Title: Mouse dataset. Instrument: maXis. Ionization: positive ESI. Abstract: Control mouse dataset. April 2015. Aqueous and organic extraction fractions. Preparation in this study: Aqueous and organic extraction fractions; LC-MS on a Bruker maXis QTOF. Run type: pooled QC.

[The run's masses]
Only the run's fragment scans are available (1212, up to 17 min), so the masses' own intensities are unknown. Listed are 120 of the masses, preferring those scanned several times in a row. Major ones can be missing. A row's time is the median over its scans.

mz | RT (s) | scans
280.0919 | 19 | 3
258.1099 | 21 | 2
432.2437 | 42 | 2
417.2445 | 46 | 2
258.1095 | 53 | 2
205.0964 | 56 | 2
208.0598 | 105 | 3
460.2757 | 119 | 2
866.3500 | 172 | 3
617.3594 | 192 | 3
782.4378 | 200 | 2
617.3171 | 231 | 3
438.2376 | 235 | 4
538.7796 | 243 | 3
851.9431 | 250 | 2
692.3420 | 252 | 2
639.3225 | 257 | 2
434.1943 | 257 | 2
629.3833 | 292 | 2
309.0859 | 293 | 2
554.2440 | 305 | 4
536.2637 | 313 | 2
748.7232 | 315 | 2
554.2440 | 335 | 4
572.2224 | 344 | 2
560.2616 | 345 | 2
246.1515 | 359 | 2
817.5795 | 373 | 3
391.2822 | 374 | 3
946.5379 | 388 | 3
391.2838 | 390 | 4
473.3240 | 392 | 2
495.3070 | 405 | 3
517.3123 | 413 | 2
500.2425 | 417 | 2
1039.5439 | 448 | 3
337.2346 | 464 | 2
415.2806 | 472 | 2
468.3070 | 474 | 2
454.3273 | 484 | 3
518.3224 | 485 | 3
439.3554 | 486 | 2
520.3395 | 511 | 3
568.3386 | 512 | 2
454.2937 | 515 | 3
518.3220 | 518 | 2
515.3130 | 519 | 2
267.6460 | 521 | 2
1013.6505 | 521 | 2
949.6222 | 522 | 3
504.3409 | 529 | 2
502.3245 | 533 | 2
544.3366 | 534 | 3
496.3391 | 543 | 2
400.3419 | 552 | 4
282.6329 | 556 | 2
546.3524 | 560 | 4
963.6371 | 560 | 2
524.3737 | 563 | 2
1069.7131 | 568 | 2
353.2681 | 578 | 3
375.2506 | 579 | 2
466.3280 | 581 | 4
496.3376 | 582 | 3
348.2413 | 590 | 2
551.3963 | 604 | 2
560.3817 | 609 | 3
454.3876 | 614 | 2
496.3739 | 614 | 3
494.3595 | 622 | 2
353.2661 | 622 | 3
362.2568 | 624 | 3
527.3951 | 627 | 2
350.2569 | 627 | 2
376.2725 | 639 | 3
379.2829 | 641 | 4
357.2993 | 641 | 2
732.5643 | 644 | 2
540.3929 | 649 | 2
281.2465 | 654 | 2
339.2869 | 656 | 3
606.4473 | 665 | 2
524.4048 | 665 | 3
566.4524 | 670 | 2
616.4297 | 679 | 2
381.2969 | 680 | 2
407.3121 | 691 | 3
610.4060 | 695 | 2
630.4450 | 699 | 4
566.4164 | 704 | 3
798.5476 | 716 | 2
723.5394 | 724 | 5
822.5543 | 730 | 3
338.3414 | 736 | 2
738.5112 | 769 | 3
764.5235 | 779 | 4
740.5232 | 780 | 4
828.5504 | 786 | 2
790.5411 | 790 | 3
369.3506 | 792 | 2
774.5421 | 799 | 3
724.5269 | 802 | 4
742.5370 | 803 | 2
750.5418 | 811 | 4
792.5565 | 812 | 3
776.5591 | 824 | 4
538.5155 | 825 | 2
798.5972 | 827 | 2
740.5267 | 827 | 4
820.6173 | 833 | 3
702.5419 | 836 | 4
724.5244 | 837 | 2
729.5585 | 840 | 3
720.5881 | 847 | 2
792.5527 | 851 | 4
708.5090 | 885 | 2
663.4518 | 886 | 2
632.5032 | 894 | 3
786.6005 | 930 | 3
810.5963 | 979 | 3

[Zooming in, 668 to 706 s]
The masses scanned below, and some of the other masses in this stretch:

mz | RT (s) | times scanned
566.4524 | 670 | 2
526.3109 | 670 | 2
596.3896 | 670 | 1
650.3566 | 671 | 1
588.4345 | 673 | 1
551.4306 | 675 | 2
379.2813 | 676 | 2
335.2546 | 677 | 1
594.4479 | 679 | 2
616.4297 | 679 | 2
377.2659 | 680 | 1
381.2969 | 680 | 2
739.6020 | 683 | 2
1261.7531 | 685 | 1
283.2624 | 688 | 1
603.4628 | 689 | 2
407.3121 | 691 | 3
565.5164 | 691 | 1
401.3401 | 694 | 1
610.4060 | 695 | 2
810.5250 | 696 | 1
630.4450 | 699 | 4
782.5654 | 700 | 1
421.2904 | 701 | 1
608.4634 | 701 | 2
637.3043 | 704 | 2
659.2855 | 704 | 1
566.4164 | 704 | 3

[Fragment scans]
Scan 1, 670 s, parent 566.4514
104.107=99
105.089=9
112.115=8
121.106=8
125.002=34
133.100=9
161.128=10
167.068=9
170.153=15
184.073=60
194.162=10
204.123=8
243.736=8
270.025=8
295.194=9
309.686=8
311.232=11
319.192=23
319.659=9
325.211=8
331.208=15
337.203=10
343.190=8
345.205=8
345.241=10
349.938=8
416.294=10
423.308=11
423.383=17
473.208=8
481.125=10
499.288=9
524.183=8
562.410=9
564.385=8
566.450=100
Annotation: A weak lead: LPC O-22:0, C30H64NO6P, [M+H]+. (p = 0.59).
Annotated peaks:
- 104.107 = C5H14NO+
- 133.100 = C10H13+
- 170.153 = C10H20NO+
- 311.232 = C15H36O4P+
- 325.211 = C15H34O5P+
- 423.383 = C27H51O3+
- 566.450 = precursor

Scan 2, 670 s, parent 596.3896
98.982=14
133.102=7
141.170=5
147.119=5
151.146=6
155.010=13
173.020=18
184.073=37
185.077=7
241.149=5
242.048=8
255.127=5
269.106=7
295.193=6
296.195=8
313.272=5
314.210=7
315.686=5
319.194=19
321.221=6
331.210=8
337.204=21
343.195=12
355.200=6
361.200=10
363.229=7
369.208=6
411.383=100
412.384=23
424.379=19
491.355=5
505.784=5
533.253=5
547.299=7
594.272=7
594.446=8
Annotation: Likely the lipid LPS 23:0 (C29H58NO9P, [M+H]+). (p = 0.78).
Annotated peaks:
- 155.010 = C3H8O5P+
- 173.020 = C3H10O6P+
- 296.195 = C13H31NO4P+
- 313.272 = C19H37O3+
- 314.210 = C20H28NO2+
- 319.194 = C22H25NO+•
- 321.221 = C23H29O+
- 331.210 = C17H31O6+
- 363.229 = C18H36O5P+
- 411.383 = C26H51O3+
- 424.379 = C26H50NO3+

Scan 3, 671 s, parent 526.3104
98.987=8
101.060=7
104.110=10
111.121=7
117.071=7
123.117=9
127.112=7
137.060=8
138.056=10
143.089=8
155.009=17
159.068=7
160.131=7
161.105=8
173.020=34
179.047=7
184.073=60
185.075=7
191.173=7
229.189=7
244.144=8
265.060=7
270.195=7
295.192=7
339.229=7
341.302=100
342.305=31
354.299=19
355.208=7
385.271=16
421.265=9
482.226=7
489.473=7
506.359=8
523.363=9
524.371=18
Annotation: Likely the lipid LPS 18:0 (C24H48NO9P, [M+H]+). (p = 0.76).
Annotated peaks:
- 101.060 = C5H9O2+
- 117.071 = C9H9+
- 123.117 = C9H15+
- 127.112 = C8H15O+
- 137.060 = C8H9O2+
- 155.009 = C3H8O5P+
- 173.020 = C3H10O6P+
- 179.047 = C6H12O4P+
- 265.060 = C13H14O4P+
- 339.229 = C16H36O5P+
- 341.302 = C21H41O3+
- 354.299 = C21H40NO3+
- 385.271 = C18H42O6P+

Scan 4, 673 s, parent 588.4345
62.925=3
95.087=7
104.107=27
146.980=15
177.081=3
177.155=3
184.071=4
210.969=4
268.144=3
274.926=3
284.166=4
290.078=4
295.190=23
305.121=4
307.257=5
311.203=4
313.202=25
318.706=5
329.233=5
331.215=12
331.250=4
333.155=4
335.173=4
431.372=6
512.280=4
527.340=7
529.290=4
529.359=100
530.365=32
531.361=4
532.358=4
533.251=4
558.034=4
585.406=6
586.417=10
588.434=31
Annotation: Elutes with scan 1, and together they fit one molecule, C30H64NO6P, as [M+H]+ there and [M+Na]+ here. Likely the lipid LPC O-22:0 (C30H64NO6P, [M+Na]+). (p = 0.71).
Annotated peaks:
- 104.107 = C5H14NO+
- 146.980 = C2H5NaO4P+
- 529.359 = C27H55NaO6P+ (C3H9N lost)
- 588.434 = precursor

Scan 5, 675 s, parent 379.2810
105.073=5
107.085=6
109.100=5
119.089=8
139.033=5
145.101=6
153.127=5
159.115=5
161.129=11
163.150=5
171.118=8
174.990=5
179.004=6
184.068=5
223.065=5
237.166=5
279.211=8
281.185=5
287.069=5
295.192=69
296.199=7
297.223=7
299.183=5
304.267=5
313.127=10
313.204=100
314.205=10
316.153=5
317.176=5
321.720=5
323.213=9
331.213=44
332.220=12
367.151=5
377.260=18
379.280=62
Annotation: Small ions: 145.101 C11H13+, 107.085 C8H11+.

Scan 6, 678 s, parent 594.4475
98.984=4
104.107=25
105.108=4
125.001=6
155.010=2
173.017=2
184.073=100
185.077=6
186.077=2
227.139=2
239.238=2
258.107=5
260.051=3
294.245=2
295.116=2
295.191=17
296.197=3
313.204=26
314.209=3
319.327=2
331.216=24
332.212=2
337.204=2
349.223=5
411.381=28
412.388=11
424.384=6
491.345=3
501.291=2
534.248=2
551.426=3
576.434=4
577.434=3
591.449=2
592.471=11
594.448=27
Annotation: Lipid: LPC 23:0 (C31H64NO7P, [M+H]+).
Annotated peaks:
- 104.107 = C5H14NO+
- 411.381 = C26H51O3+
- 576.434 = C31H63NO6P+ (H2O lost)
- 594.448 = precursor

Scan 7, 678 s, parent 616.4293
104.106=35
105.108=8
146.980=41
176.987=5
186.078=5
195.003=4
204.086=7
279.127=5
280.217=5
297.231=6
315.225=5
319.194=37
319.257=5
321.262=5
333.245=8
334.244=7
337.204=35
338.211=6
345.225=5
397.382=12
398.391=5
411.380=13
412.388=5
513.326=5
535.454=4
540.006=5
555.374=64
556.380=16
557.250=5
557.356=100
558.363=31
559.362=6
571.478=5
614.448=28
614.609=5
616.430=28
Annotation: Appears at about the same time as scan 6, and together they fit one molecule, C31H64NO7P, as [M+H]+ there and [M+Na]+ here. A weak lead: PC O-23:0, C31H64NO7P, [M+Na]+. (p = 0.59).
Annotated peaks:
- 104.106 = C5H14NO+
- 146.980 = C2H5NaO4P+
- 397.382 = C29H49+
- 411.380 = C26H51O3+
- 555.374 = C29H57NaO6P+ (C2H7NO lost)
- 557.356 = C28H55NaO7P+ (C3H9N lost)
- 616.430 = precursor

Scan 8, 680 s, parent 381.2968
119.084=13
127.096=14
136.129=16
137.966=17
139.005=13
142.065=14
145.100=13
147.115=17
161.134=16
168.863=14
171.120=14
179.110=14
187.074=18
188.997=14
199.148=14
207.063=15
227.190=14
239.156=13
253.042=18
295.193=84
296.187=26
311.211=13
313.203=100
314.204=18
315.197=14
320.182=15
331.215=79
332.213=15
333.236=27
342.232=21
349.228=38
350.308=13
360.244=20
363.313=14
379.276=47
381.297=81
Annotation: Small ions: 145.100 C11H13+, 142.065 C10H8N+.

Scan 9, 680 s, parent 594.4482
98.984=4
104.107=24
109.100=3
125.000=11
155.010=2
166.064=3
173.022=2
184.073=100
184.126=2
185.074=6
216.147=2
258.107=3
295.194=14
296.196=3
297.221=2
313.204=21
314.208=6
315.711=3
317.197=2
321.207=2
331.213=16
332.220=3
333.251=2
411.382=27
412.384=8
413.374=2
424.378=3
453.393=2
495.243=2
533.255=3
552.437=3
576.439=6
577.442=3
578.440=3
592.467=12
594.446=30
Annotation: Fragments are those of a lysophosphatidylcholine. Mass fits LPC 23:0, C31H64NO7P, as [M+H]+.
Annotated peaks:
- 98.984 = H4O4P+
- 104.107 = C5H14NO+
- 125.000 = C2H6O4P+
- 411.382 = C26H51O3+
- 576.439 = C31H63NO6P+ (H2O lost)
- 594.446 = precursor

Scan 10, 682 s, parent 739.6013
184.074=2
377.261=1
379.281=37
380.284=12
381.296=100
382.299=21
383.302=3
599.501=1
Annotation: Composition C42H84NaO8+; not identified further. (p = 0.95) Class: Glycerolipids.

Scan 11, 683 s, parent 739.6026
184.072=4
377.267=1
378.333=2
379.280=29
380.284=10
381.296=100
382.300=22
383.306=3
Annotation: Composition C42H84NaO8+; not identified further. (p = 0.96).
Annotated peaks:
- 379.280 = C21H40NaO4+

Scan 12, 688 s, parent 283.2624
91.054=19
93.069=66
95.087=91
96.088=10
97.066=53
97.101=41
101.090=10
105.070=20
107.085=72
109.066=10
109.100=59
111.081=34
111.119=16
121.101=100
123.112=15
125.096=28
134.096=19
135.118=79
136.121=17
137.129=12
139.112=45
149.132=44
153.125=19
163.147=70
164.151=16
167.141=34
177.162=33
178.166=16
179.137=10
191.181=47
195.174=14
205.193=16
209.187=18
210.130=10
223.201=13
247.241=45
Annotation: C18H35O2+; most likely C18H34O2 as [M+H]+. No structure assigned. (p = 0.85).
Annotated peaks:
- 91.054 = C7H7+
- 93.069 = C7H9+
- 97.101 = C7H13+
- 105.070 = C8H9+
- 107.085 = C8H11+
- 109.100 = C8H13+
- 111.081 = C7H11O+
- 121.101 = C9H13+
- 125.096 = C8H13O+
- 139.112 = C9H15O+
- 149.132 = C11H17+
- 167.141 = C11H19O+
- 195.174 = C13H23O+ (C5H12O lost)
- 205.193 = C15H25+
- 247.241 = C18H31+ (2 H2O lost)

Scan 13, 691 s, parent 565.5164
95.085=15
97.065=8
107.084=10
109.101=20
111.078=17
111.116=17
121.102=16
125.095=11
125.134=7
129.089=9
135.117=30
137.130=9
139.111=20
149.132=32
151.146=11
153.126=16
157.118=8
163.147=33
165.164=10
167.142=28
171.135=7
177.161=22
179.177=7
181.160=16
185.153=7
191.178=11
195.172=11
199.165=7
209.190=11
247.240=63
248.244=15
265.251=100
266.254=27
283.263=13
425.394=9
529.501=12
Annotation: Composition C36H69O4+; not identified further. (p = 1.00).
Annotated peaks:
- 95.085 = C7H11+
- 97.065 = C6H9O+
- 109.101 = C8H13+
- 111.116 = C8H15+
- 121.102 = C9H13+
- 125.095 = C8H13O+
- 129.089 = C7H13O2+
- 135.117 = C10H15+
- 139.111 = C9H15O+
- 149.132 = C11H17+
- 153.126 = C10H17O+
- 163.147 = C12H19+
- 165.164 = C12H21+
- 167.142 = C11H19O+
- 185.153 = C11H21O2+
- 191.178 = C14H23+
- 209.190 = C14H25O+
- 247.240 = C18H31+
- 265.251 = C18H33O+
- 283.263 = C18H35O2+

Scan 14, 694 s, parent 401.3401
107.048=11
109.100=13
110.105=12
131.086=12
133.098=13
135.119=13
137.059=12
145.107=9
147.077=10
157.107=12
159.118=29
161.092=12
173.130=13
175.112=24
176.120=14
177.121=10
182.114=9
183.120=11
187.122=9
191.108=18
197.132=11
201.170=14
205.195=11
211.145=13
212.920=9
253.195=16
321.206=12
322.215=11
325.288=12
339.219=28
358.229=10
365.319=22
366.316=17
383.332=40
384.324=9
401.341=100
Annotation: Composition C27H45O2+; not identified further.

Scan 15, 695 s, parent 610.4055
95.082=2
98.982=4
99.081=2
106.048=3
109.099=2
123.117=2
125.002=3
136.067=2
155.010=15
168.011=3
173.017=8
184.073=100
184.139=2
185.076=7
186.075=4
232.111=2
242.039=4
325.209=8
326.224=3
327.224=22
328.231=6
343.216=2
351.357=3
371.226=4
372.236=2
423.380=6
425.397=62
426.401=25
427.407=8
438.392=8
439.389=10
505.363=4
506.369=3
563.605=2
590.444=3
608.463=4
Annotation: A weak lead: LPS 24:0, C30H60NO9P, [M+H]+. (p = 0.58).
Annotated peaks:
- 155.010 = C3H8O5P+
- 423.380 = C27H51O3+
- 425.397 = C27H53O3+
- 438.392 = C27H52NO3+

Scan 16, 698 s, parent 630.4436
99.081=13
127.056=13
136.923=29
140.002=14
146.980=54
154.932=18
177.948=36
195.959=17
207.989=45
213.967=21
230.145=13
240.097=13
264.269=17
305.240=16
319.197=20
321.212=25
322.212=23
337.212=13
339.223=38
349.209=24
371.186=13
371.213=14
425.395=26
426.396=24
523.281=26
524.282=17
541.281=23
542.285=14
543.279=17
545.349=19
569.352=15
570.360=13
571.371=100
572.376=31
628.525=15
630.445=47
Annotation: A weak lead: LPC 24:0, C32H66NO7P, [M+Na]+. This scan alone may not settle the call. (p = 0.70).
Annotated peaks:
- 146.980 = C2H5NaO4P+
- 264.269 = C18H34N+
- 349.209 = C15H35NaO5P+
- 425.395 = C27H53O3+
- 571.371 = C29H57NaO7P+ (C3H9N lost)
- 630.445 = precursor

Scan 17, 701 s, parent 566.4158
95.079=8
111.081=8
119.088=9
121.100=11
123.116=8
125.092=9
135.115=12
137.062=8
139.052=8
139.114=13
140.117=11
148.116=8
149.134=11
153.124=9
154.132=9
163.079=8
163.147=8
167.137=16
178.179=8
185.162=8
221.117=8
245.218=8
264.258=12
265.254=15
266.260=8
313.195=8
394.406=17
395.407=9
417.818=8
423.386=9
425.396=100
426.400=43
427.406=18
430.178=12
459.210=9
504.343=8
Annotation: LPE 24:0, C29H60NO7P, [M+H]+; lysophosphatidylethanolamine by its class-specific fragments. Branching and the place of the chain on the backbone are not determined.
Annotated peaks:
- 111.081 = C7H11O+
- 121.100 = C9H13+
- 123.116 = C9H15+
- 135.115 = C10H15+
- 139.052 = C4H12O3P+
- 163.147 = C12H19+
- 221.117 = C13H17O3+
- 425.396 = C27H53O3+
- 504.343 = C26H51NO6P+

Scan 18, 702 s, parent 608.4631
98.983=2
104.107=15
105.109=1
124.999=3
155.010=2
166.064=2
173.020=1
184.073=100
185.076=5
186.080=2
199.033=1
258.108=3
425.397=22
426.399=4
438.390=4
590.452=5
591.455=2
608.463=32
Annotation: Appears at about the same time as scan 16, and the two masses fit one molecule, C32H66NO7P, as [M+Na]+ there and [M+H]+ here. Fragments are those of a lysophosphatidylcholine. Mass fits LPC 24:0, C32H66NO7P, as [M+H]+.
Annotated peaks:
- 104.107 = C5H14NO+
- 425.397 = C27H53O3+
- 590.452 = C32H65NO6P+ (H2O lost)
- 608.463 = precursor

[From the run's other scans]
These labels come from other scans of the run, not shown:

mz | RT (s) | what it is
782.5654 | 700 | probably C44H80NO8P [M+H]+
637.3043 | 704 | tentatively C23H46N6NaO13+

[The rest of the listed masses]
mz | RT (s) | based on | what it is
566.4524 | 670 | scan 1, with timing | probably [M+H]+ of the molecule that gives 588.4345 (likely LPC O-22:0)
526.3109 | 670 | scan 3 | likely LPS 18:0, C24H48NO9P [M+H]+
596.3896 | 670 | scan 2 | likely LPS 23:0, C29H58NO9P [M+H]+
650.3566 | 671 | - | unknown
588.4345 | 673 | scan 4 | likely LPC O-22:0, C30H64NO6P [M+Na]+
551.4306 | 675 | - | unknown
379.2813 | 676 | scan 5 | unknown
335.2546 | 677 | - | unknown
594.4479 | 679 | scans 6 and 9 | LPC 23:0, C31H64NO7P [M+H]+
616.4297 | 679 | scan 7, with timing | probably [M+Na]+ of the molecule that gives 594.4479 (LPC 23:0)
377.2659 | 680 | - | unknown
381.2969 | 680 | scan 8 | unknown
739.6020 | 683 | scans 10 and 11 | C42H84NaO8+
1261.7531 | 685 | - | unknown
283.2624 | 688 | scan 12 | probably C18H34O2 [M+H]+
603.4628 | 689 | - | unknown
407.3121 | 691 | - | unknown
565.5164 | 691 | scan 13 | C36H69O4+
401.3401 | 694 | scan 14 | probably C27H45O2+
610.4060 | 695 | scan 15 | tentatively LPS 24:0, C30H60NO9P [M+H]+
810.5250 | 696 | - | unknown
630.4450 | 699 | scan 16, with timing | probably [M+Na]+ of the molecule that gives 608.4634 (LPC 24:0)
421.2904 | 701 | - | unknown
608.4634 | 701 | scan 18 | LPC 24:0, C32H66NO7P [M+H]+
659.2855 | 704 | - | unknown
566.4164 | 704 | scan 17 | LPE 24:0, C29H60NO7P [M+H]+

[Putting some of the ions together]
- At 673 s, 2 masses probably come from one molecule, likely LPC O-22:0 (C30H64NO6P): 588.4345 [M+Na]+ and 566.4524 [M+H]+.
- At 679 s, 2 masses probably come from one molecule, LPC 23:0 (C31H64NO7P): 594.4479 [M+H]+ and 616.4297 [M+Na]+.
- At 701 s, 2 masses probably come from one molecule, LPC 24:0 (C32H66NO7P): 608.4634 [M+H]+ and 630.4450 [M+Na]+.